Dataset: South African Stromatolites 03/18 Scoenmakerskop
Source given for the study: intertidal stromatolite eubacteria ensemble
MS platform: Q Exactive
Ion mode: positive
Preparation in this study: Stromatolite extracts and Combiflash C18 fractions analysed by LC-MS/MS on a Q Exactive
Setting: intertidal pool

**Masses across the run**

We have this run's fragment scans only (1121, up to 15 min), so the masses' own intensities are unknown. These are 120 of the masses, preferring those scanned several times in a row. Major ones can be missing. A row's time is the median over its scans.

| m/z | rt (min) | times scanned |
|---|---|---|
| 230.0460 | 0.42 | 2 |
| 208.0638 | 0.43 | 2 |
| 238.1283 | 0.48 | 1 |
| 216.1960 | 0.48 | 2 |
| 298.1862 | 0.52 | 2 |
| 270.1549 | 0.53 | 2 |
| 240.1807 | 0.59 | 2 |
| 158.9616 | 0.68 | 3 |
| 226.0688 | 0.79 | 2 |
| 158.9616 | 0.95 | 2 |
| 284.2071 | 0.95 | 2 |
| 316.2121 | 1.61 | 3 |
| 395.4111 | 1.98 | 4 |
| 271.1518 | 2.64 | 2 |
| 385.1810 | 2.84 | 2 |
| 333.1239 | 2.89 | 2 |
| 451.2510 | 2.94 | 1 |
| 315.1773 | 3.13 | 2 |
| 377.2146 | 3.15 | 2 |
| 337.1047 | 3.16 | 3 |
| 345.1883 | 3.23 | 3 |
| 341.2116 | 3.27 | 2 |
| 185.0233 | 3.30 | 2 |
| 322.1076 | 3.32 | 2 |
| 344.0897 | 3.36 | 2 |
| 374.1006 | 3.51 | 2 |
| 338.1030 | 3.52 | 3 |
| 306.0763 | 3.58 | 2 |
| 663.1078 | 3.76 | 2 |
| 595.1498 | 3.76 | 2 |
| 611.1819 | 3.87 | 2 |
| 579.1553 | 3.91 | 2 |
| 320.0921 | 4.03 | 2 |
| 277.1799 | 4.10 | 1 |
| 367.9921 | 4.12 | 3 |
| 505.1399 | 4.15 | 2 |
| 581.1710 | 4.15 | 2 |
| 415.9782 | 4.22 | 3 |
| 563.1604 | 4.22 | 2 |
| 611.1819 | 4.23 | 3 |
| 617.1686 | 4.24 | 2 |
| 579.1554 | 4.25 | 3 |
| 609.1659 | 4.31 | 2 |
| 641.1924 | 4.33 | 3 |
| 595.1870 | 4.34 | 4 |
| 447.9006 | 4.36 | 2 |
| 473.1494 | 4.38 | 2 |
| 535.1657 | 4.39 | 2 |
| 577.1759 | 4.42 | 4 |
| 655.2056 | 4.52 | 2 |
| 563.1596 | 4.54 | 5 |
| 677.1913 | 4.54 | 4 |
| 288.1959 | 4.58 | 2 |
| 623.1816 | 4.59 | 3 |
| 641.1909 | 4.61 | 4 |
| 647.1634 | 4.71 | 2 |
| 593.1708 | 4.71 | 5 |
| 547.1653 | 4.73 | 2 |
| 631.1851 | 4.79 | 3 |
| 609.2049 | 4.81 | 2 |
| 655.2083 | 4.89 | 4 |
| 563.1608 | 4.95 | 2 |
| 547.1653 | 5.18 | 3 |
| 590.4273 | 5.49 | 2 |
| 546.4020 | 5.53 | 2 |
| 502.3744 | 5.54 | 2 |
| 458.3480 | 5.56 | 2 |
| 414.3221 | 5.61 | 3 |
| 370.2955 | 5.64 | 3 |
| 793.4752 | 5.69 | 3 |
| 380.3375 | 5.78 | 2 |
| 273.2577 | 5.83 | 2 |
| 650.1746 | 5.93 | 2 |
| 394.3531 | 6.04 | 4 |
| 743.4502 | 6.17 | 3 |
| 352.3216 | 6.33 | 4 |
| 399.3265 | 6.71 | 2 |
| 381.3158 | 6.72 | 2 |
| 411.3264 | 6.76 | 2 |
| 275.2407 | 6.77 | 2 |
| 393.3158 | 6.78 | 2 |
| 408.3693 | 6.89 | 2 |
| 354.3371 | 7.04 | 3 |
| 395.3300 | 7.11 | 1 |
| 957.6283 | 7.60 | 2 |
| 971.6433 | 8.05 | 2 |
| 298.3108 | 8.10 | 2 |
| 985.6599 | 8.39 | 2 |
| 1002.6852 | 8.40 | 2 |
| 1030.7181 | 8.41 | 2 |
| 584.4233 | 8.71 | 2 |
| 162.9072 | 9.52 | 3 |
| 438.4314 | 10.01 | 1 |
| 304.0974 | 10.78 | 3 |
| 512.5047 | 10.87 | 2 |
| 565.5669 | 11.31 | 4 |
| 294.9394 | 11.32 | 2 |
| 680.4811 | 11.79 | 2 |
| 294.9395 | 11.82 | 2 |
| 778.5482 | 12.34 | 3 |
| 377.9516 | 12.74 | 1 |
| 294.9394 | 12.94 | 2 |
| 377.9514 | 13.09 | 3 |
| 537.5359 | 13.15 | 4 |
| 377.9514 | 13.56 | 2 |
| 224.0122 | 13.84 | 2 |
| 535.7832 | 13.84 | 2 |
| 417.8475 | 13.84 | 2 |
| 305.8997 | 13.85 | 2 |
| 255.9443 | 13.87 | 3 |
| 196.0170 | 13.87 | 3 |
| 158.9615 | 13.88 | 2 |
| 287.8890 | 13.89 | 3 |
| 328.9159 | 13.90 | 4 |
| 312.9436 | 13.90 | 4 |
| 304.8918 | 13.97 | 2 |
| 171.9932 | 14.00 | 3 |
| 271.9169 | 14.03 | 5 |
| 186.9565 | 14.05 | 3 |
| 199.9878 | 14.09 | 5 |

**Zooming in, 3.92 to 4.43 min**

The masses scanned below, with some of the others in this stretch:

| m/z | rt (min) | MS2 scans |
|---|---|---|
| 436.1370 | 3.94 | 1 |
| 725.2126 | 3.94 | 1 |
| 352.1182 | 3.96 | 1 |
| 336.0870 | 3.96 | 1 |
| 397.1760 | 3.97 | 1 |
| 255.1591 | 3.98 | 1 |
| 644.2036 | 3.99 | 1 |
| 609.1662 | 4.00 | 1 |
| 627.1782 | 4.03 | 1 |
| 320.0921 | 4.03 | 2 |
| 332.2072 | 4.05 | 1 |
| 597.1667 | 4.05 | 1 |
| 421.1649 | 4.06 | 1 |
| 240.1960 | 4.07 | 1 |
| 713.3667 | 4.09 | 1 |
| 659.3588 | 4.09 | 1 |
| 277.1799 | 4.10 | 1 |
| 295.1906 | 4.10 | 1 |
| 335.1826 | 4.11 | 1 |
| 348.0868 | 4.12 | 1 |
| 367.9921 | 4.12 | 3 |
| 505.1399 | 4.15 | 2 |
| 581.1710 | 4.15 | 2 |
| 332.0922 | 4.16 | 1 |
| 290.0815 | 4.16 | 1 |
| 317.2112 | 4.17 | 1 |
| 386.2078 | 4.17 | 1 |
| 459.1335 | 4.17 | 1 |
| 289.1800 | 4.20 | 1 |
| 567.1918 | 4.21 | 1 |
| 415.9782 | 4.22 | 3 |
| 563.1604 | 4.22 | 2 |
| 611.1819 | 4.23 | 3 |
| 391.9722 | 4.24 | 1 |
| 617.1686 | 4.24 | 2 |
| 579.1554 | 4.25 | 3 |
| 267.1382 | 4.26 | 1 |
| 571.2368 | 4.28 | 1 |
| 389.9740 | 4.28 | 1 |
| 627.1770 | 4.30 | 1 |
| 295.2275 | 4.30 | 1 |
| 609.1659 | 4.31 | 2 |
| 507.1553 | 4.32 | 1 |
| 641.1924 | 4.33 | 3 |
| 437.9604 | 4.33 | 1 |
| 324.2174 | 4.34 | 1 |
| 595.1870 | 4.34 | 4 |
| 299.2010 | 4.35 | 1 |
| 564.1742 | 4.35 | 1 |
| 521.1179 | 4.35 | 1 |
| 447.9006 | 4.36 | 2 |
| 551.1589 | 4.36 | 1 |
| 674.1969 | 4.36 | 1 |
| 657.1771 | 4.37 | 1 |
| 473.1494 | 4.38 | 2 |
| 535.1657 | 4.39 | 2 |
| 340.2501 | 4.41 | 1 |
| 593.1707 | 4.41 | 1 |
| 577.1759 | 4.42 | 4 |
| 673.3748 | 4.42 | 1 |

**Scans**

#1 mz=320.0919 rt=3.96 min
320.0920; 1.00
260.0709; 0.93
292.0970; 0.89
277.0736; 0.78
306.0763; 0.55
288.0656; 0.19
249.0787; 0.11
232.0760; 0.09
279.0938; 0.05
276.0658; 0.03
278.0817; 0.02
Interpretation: Ion formula C19H14NO4+; adduct and structure open.
Assigned peaks:
320.0920 precursor
306.0763 C18H12NO4+ loss of CH2
292.0970 C18H14NO3+ loss of CO
288.0656 C18H10NO3+ loss of CH4O
277.0736 C17H11NO3+•
260.0709 C17H10NO2+ loss of C2H4O2
249.0787 C16H11NO2+•
232.0760 C16H10NO+ loss of C3H4O3

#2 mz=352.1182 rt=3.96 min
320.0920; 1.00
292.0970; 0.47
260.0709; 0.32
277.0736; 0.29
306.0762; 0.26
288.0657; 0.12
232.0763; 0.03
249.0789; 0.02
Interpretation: Ion formula C20H18NO5+; adduct and structure open.
Assigned peaks:
320.0920 C19H14NO4+ loss of CH4O
306.0762 C18H12NO4+ loss of C2H6O
292.0970 C18H14NO3+ loss of C2H4O2
288.0657 C18H10NO3+
277.0736 C17H11NO3+•
260.0709 C17H10NO2+ loss of C3H8O3

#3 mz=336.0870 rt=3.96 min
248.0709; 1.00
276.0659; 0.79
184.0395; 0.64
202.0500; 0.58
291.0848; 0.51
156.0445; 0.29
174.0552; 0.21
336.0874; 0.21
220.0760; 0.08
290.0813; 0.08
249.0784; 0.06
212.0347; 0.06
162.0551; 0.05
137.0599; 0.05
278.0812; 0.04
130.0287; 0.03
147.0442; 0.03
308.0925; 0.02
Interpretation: Ion formula C19H14NO5+; adduct and structure open.
Assigned peaks:
336.0874 precursor
290.0813 C18H12NO3+ loss of CH2O2
276.0659 C17H10NO3+ loss of C2H4O2
248.0709 C16H10NO2+ loss of C3H4O3
220.0760 C15H10NO+
202.0500 C11H8NO3+
184.0395 C11H6NO2+
174.0552 C10H8NO2+
162.0551 C9H8NO2+
156.0445 C10H6NO+

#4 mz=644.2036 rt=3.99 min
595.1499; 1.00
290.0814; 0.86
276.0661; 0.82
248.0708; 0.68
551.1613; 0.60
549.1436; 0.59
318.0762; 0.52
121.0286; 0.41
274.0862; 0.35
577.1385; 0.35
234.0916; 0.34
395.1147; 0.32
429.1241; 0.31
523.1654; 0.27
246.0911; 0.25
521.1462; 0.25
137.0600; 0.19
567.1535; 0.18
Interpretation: Tentative formulas, best first: C37H30N3O8+ 0.12. Low-mass fragments fit 137.0600 C8H9O2+.

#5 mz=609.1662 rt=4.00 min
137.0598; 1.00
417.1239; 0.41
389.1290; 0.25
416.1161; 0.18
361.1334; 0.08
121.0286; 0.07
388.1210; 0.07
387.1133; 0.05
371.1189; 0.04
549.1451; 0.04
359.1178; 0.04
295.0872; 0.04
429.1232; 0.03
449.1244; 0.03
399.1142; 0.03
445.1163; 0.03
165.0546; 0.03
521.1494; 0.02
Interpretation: Tentative formulas, best first: C37H25N2O7+ 0.21.

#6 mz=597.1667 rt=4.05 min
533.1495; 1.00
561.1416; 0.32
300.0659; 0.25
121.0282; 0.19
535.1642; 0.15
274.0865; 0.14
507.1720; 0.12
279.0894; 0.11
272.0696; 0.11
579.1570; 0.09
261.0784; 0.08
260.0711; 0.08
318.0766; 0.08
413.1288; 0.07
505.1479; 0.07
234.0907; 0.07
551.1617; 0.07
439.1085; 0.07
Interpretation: Ion C23H24F3N8O8+; neutral C23H23F3N8O8, RDBE 15; structure open.
Assigned peaks:
579.1570 C23H22F3N8O7+ loss of H2O
561.1416 C23H21F2N7O8+•
551.1617 C22H22F3N8O6+ loss of CH2O2
533.1495 C22H20F3N8O5+ loss of CH2O2 + H2O
507.1720 C21H22F3N8O4+ loss of C2H2O4
505.1479 C21H22FN6O8+ loss of C2H2F2N2
121.0282 C7H5O2+

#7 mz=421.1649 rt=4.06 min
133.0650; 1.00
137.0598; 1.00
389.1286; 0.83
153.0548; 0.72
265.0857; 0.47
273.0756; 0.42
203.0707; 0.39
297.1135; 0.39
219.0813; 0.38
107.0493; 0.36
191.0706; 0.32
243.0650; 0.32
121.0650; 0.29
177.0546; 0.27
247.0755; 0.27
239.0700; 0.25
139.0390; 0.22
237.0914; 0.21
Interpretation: Best ion formula, uncertain: C25H25O6+.
Assigned peaks:
297.1135 C18H17O4+
273.0756 C15H13O5+
265.0857 C17H13O3+
247.0755 C17H11O2+
243.0650 C14H11O4+
239.0700 C15H11O3+
237.0914 C16H13O2+
219.0813 C16H11O+
203.0707 C12H11O3+
191.0706 C11H11O3+
177.0546 C10H9O3+
153.0548 C8H9O3+
139.0390 C7H7O3+
137.0598 C8H9O2+
133.0650 C9H9O+
121.0650 C8H9O+
107.0493 C7H7O+

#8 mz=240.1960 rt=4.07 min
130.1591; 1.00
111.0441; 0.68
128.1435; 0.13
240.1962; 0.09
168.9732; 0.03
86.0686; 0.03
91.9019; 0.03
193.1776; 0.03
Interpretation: Likely formula C14H25NO2 ([M+H]+, ion C14H26NO2+).
Assigned peaks:
240.1962 precursor
130.1591 C8H20N+
128.1435 C8H18N+
111.0441 C6H7O2+
Ranked candidates for C14H25NO2 [M+H]+:
[5-[(octylamino)methyl]furan-2-yl]methanol, CCCCCCCCNCc1ccc(CO)o1 0.45
[5-[(dibutylamino)methyl]furan-2-yl]methanol, CCCCN(CCCC)Cc1ccc(CO)o1 0.24
[5-[[bis(2-methylpropyl)amino]methyl]furan-2-yl]methanol, CC(C)CN(Cc1ccc(CO)o1)CC(C)C 0.04
something else 0.27

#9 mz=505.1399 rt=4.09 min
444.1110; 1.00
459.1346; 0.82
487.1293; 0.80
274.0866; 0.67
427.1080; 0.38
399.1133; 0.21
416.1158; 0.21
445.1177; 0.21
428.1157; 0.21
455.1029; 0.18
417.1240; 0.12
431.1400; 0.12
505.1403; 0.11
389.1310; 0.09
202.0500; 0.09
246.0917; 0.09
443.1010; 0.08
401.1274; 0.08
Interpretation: Likely formula C30H20N2O6 ([M+H]+, ion C30H21N2O6+).
Assigned peaks:
505.1403 precursor
487.1293 C30H19N2O5+ loss of H2O
459.1346 C29H19N2O4+ loss of CH2O2
455.1029 C29H15N2O4+
445.1177 C28H17N2O4+ loss of C2H4O2
444.1110 C28H16N2O4+•
431.1400 C28H19N2O3+ loss of C2H2O3
428.1157 C28H16N2O3+•
427.1080 C28H15N2O3+ loss of C2H6O3
417.1240 C27H17N2O3+ loss of C3H4O3
416.1158 C27H16N2O3+•
401.1274 C27H17N2O2+
399.1133 C27H15N2O2+
274.0866 C18H12NO2+
246.0917 C17H12NO+
202.0500 C11H8NO3+

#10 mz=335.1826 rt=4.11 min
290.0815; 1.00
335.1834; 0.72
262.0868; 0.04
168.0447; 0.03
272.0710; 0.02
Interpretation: Ion formula C17H28NaO5+; adduct and structure open. Another ion of the same compound would help confirm this. Much of the strong signal is not assigned to this ion.

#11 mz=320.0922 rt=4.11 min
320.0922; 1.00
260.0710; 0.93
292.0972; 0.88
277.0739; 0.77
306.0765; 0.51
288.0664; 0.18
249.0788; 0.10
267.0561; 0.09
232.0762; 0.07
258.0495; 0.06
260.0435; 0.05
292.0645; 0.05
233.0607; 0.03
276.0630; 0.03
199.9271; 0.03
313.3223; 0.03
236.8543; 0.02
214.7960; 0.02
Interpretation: Ion formula C19H14NO4+; adduct and structure open.
Assigned peaks:
320.0922 precursor
306.0765 C18H12NO4+ loss of CH2
292.0972 C18H14NO3+ loss of CO
288.0664 C18H10NO3+ loss of CH4O
277.0739 C17H11NO3+•
260.0710 C17H10NO2+ loss of C2H4O2
249.0788 C16H11NO2+•
232.0762 C16H10NO+ loss of C3H4O3

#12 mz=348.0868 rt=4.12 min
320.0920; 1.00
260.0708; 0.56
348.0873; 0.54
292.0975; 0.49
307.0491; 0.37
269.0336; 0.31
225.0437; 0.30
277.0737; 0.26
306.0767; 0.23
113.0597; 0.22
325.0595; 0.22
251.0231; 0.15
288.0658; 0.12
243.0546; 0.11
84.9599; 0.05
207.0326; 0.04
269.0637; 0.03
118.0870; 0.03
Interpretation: Best ion formula, uncertain: C20H14NO5+.
Assigned peaks:
348.0873 precursor
320.0920 C19H14NO4+ loss of CO
306.0767 C18H12NO4+ loss of C2H2O
292.0975 C18H14NO3+ loss of C2O2
288.0658 C18H10NO3+ loss of C2H4O2
277.0737 C17H11NO3+•
260.0708 C17H10NO2+ loss of C3H4O3

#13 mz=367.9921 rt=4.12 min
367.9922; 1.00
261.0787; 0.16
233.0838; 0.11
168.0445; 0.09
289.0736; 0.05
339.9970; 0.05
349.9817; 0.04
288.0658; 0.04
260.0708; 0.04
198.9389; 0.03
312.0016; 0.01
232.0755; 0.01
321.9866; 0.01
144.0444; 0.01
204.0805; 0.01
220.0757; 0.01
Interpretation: Likely formula C18H10BrNO3 ([M+H]+, ion C18H11BrNO3+).
Assigned peaks:
367.9922 precursor
349.9817 C18H9BrNO2+ loss of H2O
339.9970 C17H11BrNO2+ loss of CO
321.9866 C17H9BrNO+ loss of CH2O2
312.0016 C16H11BrNO+ loss of C2O2
289.0736 C18H11NO3+•
288.0658 C18H10NO3+ loss of HBr
261.0787 C17H11NO2+•
260.0708 C17H10NO2+
233.0838 C16H11NO+•
232.0755 C16H10NO+
204.0805 C15H10N+
198.9389 C7H4BrO2+
168.0445 C11H6NO+
144.0444 C9H6NO+
Ranked candidates for C18H10BrNO3 [M+H]+:
3-[(6-bromo-4-oxochromen-3-yl)methylidene]-1H-indol-2-one, O=C1Nc2ccccc2C1=Cc1coc2ccc(Br)cc2c1=O 0.18
5-bromo-2-(3-hydroxyquinolin-2-yl)indene-1,3-dione, O=C1c2ccc(Br)cc2C(=O)C1c1nc2ccccc2cc1O 0.12
C.I. Disperse Yellow 64, O=C1c2ccccc2C(=O)C1c1nc2ccccc2c(Br)c1O 0.03
something else 0.67

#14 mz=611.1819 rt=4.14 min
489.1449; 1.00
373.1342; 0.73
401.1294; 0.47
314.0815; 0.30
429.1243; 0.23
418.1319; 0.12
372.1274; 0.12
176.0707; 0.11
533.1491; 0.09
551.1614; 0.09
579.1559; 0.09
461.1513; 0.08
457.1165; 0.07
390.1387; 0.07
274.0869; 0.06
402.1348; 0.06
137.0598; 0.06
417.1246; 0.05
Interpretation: Tentative formulas, best first: C29H31N4O9S+ 0.21.

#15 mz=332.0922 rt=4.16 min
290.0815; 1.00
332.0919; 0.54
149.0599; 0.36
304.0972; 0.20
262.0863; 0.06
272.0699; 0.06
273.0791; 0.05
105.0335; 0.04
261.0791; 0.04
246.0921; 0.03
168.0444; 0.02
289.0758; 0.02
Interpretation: Best ion formula, uncertain: C20H14NO4+.
Assigned peaks:
332.0919 precursor
304.0972 C19H14NO3+ loss of CO
290.0815 C18H12NO3+ loss of C2H2O
272.0699 C18H10NO2+ loss of C2H4O2
262.0863 C17H12NO2+ loss of C3H2O2
105.0335 C7H5O+

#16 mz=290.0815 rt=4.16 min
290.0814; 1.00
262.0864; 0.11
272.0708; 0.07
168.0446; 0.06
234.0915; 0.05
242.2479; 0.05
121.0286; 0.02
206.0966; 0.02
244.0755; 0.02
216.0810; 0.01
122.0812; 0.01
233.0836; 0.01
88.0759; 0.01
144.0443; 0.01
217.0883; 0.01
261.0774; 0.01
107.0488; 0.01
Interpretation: Ion formula C18H12NO3+; adduct and structure open.
Assigned peaks:
290.0814 precursor
272.0708 C18H10NO2+ loss of H2O
262.0864 C17H12NO2+ loss of CO
244.0755 C17H10NO+ loss of CH2O2
234.0915 C16H12NO+ loss of C2O2
216.0810 C16H10N+ loss of C2H2O3
206.0966 C15H12N+ loss of C3O3
168.0446 C11H6NO+
144.0443 C9H6NO+
121.0286 C7H5O2+

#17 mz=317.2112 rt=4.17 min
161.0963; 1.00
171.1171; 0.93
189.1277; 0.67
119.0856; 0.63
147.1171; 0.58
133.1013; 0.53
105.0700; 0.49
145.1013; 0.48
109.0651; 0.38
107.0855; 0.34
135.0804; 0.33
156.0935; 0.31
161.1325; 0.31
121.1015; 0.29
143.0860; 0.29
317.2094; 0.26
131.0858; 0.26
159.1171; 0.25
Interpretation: Likely formula C20H28O3 ([M+H]+, ion C20H29O3+).
Assigned peaks:
317.2094 precursor
189.1277 C13H17O+
171.1171 C13H15+
161.1325 C12H17+
161.0963 C11H13O+
159.1171 C12H15+
156.0935 C12H12+•
147.1171 C11H15+
145.1013 C11H13+
143.0860 C11H11+
135.0804 C9H11O+
133.1013 C10H13+
131.0858 C10H11+
121.1015 C9H13+
119.0856 C9H11+
109.0651 C7H9O+
107.0855 C8H11+
105.0700 C8H9+

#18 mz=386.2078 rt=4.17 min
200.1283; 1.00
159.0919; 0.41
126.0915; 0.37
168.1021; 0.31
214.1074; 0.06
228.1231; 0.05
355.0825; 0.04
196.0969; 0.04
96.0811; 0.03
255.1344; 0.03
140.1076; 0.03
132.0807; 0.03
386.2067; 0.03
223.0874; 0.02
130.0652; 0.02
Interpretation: Best ion formula, uncertain: C21H28N3O4+.
Assigned peaks:
386.2067 precursor
228.1231 C11H18NO4+
214.1074 C10H16NO4+
200.1283 C10H18NO3+
196.0969 C10H14NO3+
168.1021 C9H14NO2+
159.0919 C10H11N2+
126.0915 C7H12NO+

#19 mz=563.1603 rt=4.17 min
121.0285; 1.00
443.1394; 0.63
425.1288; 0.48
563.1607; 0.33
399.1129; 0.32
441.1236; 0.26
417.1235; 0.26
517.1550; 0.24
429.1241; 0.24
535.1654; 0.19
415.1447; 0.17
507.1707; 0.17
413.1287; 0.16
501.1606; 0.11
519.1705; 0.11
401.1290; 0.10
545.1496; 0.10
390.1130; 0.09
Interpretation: Best ion formula, uncertain: C36H23N2O5+.
Assigned peaks:
563.1607 precursor
545.1496 C36H21N2O4+ loss of H2O
535.1654 C35H23N2O4+ loss of CO
519.1705 C35H23N2O3+ loss of CO2
517.1550 C35H21N2O3+ loss of CH2O2
507.1707 C34H23N2O3+ loss of C2O2
501.1606 C35H21N2O2+ loss of CH2O3
443.1394 C29H19N2O3+
441.1236 C29H17N2O3+
429.1241 C28H17N2O3+
425.1288 C29H17N2O2+
417.1235 C27H17N2O3+
415.1447 C28H19N2O2+
413.1287 C28H17N2O2+
401.1290 C27H17N2O2+
399.1129 C27H15N2O2+
390.1130 C26H16NO3+
121.0285 C7H5O2+

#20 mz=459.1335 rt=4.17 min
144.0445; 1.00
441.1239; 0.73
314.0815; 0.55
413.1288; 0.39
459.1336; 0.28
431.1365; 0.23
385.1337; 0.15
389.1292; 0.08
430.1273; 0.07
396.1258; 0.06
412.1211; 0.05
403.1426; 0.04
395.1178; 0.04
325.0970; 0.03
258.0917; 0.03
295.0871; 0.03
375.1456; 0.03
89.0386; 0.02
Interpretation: Tentative formulas, best first: C21H23N4O6S+ 0.27. Neutral losses: H2O to 441.1239, CH2O2 to 413.1288, C2H2O3 to 385.1337.

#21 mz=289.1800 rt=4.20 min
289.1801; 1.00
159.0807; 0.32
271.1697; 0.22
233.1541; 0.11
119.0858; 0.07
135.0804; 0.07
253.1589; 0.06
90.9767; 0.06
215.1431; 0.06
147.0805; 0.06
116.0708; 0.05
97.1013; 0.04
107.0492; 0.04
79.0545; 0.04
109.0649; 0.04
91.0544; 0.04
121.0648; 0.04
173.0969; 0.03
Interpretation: Ion formula C18H25O3+; adduct and structure open.
Assigned peaks:
289.1801 precursor
271.1697 C18H23O2+ loss of H2O
253.1589 C18H21O+ loss of 2 H2O
233.1541 C15H21O2+ loss of C3H4O
215.1431 C15H19O+ loss of C3H6O2
173.0969 C12H13O+
159.0807 C11H11O+
147.0805 C10H11O+
135.0804 C9H11O+
121.0648 C8H9O+
119.0858 C9H11+
109.0649 C7H9O+
107.0492 C7H7O+
97.1013 C7H13+
91.0544 C7H7+
79.0545 C6H7+

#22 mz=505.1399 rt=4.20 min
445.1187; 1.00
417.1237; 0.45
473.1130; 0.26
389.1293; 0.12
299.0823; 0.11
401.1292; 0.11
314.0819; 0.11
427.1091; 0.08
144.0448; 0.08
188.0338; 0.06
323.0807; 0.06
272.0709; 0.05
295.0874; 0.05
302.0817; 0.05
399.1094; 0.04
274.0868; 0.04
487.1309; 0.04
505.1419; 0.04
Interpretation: Likely formula C30H20N2O6 ([M+H]+, ion C30H21N2O6+).
Assigned peaks:
505.1419 precursor
473.1130 C29H17N2O5+ loss of CH4O
445.1187 C28H17N2O4+ loss of C2H4O2
427.1091 C28H15N2O3+ loss of C2H6O3
417.1237 C27H17N2O3+ loss of C3H4O3
401.1292 C27H17N2O2+
389.1293 C26H17N2O2+
323.0807 C21H11N2O2+
314.0819 C20H12NO3+
302.0817 C19H12NO3+
299.0823 C19H11N2O2+
295.0874 C20H11N2O+
274.0868 C18H12NO2+
272.0709 C18H10NO2+
188.0338 C10H6NO3+
144.0448 C9H6NO+

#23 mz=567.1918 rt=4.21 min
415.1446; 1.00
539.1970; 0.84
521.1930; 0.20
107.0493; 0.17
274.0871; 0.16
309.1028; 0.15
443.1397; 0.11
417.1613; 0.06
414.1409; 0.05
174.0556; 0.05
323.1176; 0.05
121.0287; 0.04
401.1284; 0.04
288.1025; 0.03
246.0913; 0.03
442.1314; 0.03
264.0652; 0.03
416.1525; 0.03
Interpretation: Tentative formulas, best first: C36H27N2O5+ 0.62; C28H31N4O7S+ 0.16. Top candidate: [M+H]+ of C36H26N2O5. If C36H27N2O5+: assigned ions: 539.1970 C35H27N2O4+, 443.1397 C29H19N2O3+, 417.1613 C28H21N2O2+, 415.1446 C28H19N2O2+, 323.1176 C22H15N2O+, 309.1028 C21H13N2O+, 274.0871 C18H12NO2+, 174.0556 C10H8NO2+, 121.0287 C7H5O2+, 107.0493 C7H7O+. Neutral losses: CO to 539.1970.

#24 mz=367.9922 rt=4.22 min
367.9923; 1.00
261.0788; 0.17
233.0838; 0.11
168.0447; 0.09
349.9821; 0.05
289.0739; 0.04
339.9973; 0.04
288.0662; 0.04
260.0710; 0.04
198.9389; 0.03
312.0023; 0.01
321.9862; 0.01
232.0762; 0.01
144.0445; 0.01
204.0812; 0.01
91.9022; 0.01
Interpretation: Likely formula C18H10BrNO3 ([M+H]+, ion C18H11BrNO3+).
Assigned peaks:
367.9923 precursor
349.9821 C18H9BrNO2+ loss of H2O
339.9973 C17H11BrNO2+ loss of CO
321.9862 C17H9BrNO+ loss of CH2O2
312.0023 C16H11BrNO+ loss of C2O2
289.0739 C18H11NO3+•
288.0662 C18H10NO3+ loss of HBr
261.0788 C17H11NO2+•
260.0710 C17H10NO2+
233.0838 C16H11NO+•
232.0762 C16H10NO+
204.0812 C15H10N+
198.9389 C7H4BrO2+
168.0447 C11H6NO+
144.0445 C9H6NO+
Ranked candidates for C18H10BrNO3 [M+H]+:
3-[(6-bromo-4-oxochromen-3-yl)methylidene]-1H-indol-2-one, O=C1Nc2ccccc2C1=Cc1coc2ccc(Br)cc2c1=O 0.18
5-bromo-2-(3-hydroxyquinolin-2-yl)indene-1,3-dione, O=C1c2ccc(Br)cc2C(=O)C1c1nc2ccccc2cc1O 0.12
C.I. Disperse Yellow 64, O=C1c2ccccc2C(=O)C1c1nc2ccccc2c(Br)c1O 0.03
something else 0.67

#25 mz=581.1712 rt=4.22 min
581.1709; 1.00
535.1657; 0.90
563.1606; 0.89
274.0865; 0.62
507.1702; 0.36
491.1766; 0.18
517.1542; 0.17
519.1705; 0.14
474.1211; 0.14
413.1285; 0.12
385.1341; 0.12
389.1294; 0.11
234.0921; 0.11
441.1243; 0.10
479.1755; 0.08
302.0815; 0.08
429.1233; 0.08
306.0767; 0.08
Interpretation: Likely formula C36H24N2O6 ([M+H]+, ion C36H25N2O6+).
Assigned peaks:
581.1709 precursor
563.1606 C36H23N2O5+ loss of H2O
535.1657 C35H23N2O4+ loss of CH2O2
519.1705 C35H23N2O3+ loss of CH2O3
517.1542 C35H21N2O3+ loss of CH2O2 + H2O
507.1702 C34H23N2O3+ loss of C2H2O3
491.1766 C34H23N2O2+ loss of C2H2O4
479.1755 C33H23N2O2+
474.1211 C29H18N2O5+•
441.1243 C29H17N2O3+
429.1233 C28H17N2O3+
413.1285 C28H17N2O2+
389.1294 C26H17N2O2+
385.1341 C27H17N2O+
306.0767 C18H12NO4+
302.0815 C19H12NO3+
274.0865 C18H12NO2+
234.0921 C16H12NO+

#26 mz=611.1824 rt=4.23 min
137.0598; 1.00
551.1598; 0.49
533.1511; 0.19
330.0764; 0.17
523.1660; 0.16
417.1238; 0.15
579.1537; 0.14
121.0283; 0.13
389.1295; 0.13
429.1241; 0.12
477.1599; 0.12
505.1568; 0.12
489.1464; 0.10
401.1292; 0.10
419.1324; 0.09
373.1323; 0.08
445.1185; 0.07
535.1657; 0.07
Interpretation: Best ion formula, uncertain: C24H35O18+.
Assigned peaks:
551.1598 C22H31O16+ loss of C2H4O2
535.1657 C22H31O15+ loss of C2H4O3
533.1511 C22H29O15+ loss of C2H6O3
523.1660 C21H31O15+ loss of C3H4O3
505.1568 C21H29O14+
489.1464 C17H29O16+
477.1599 C20H29O13+
445.1185 C15H25O15+
429.1241 C15H25O14+
417.1238 C14H25O14+
401.1292 C14H25O13+
389.1295 C13H25O13+
137.0598 C8H9O2+
121.0283 C7H5O2+

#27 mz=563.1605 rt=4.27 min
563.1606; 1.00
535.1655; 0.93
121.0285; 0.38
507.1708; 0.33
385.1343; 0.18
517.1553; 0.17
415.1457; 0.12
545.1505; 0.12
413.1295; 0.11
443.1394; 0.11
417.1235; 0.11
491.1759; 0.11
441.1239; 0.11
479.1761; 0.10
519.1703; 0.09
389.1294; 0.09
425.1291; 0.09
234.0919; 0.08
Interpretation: Appears at about the same time as scan 25, and the two masses fit one molecule, C36H24N2O6, as [M+H]+ there and [M+H-H2O]+ here. That would make the ion C36H23N2O5+.
Assigned peaks:
563.1606 precursor
545.1505 C36H21N2O4+ loss of H2O
535.1655 C35H23N2O4+ loss of CO
519.1703 C35H23N2O3+ loss of CO2
517.1553 C35H21N2O3+ loss of CH2O2
507.1708 C34H23N2O3+ loss of C2O2
491.1759 C34H23N2O2+ loss of C2O3
479.1761 C33H23N2O2+ loss of C3O3
443.1394 C29H19N2O3+
441.1239 C29H17N2O3+
425.1291 C29H17N2O2+
417.1235 C27H17N2O3+
415.1457 C28H19N2O2+
413.1295 C28H17N2O2+
389.1294 C26H17N2O2+
385.1343 C27H17N2O+
234.0919 C16H12NO+
121.0285 C7H5O2+

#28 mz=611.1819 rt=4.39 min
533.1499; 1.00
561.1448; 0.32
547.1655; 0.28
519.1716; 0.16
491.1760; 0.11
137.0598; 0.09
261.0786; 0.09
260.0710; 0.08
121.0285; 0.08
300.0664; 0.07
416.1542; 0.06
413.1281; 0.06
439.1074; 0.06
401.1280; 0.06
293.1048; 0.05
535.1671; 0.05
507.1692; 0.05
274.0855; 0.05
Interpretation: Best ion formula, uncertain: C37H27N2O7+. Another ion of the same compound would help confirm this.
Assigned peaks:
561.1448 C36H21N2O5+
547.1655 C36H23N2O4+ loss of CH2O2 + H2O
535.1671 C35H23N2O4+ loss of C2H4O3
533.1499 C35H21N2O4+ loss of C2H6O3
519.1716 C35H23N2O3+ loss of C2H4O4
507.1692 C34H23N2O3+
491.1760 C34H23N2O2+
439.1074 C29H15N2O3+
413.1281 C28H17N2O2+
401.1280 C27H17N2O2+
300.0664 C19H10NO3+
274.0855 C18H12NO2+
260.0710 C17H10NO2+
137.0598 C8H9O2+
121.0285 C7H5O2+

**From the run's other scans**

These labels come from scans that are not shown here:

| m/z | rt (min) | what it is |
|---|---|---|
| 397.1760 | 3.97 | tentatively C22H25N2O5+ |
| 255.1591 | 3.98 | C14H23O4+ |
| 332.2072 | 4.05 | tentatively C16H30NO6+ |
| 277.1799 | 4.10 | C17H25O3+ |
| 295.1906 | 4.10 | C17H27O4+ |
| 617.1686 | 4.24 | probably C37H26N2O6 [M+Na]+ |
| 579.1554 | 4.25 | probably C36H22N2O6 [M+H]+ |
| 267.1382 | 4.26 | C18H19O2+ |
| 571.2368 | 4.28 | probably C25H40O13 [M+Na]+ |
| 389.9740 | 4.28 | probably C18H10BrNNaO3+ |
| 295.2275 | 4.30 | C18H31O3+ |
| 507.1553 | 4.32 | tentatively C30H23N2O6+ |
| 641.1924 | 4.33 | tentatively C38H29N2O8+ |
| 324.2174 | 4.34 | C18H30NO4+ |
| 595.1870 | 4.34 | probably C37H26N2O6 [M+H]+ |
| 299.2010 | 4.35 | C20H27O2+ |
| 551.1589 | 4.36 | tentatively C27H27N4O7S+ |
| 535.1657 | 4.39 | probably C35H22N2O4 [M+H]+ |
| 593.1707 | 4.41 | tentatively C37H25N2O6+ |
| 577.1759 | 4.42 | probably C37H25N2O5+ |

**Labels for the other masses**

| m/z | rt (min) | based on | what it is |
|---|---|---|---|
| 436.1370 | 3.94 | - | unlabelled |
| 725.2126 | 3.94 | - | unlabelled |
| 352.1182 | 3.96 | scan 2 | C20H18NO5+ |
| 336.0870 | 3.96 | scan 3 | C19H14NO5+ |
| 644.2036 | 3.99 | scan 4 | unlabelled |
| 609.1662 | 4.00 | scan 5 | unlabelled |
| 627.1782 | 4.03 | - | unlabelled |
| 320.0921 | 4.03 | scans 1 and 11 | C19H14NO4+ |
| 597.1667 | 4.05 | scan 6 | C23H24F3N8O8+ |
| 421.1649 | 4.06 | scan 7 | tentatively C25H25O6+ |
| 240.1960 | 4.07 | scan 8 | probably C14H25NO2 [M+H]+ |
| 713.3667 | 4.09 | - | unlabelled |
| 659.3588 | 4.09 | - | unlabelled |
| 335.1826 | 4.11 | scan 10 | probably C17H28NaO5+ (the spectrum may be mixed) |
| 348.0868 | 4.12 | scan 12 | tentatively C20H14NO5+ |
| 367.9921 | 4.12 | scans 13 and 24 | probably C18H10BrNO3 [M+H]+ |
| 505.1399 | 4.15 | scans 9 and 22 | probably C30H20N2O6 [M+H]+ |
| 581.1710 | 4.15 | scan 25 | probably C36H24N2O6 [M+H]+ |
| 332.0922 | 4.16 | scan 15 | tentatively C20H14NO4+ |
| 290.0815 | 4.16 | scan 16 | C18H12NO3+ |
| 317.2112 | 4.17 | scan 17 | probably C20H28O3 [M+H]+ |
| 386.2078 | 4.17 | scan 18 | tentatively C21H28N3O4+ |
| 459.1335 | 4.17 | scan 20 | unlabelled |
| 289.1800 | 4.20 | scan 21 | C18H25O3+ |
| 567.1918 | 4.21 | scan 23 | unlabelled |
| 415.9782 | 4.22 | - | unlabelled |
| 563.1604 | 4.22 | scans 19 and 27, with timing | probably [M+H-H2O]+ of the molecule that gives 581.1710 (C36H24N2O6) |
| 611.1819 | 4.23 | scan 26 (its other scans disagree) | tentatively C24H35O18+ |
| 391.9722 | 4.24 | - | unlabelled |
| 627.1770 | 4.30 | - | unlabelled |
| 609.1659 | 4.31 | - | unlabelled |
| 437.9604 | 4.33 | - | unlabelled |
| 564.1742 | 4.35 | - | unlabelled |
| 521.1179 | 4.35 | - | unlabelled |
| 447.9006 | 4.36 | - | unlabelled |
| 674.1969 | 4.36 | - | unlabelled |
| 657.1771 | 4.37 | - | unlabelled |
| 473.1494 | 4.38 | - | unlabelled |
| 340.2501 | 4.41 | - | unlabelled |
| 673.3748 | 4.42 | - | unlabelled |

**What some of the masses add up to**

- At 4.15 min, 2 masses probably come from one molecule, C36H24N2O6: 581.1710 [M+H]+ and 563.1604 [M+H-H2O]+.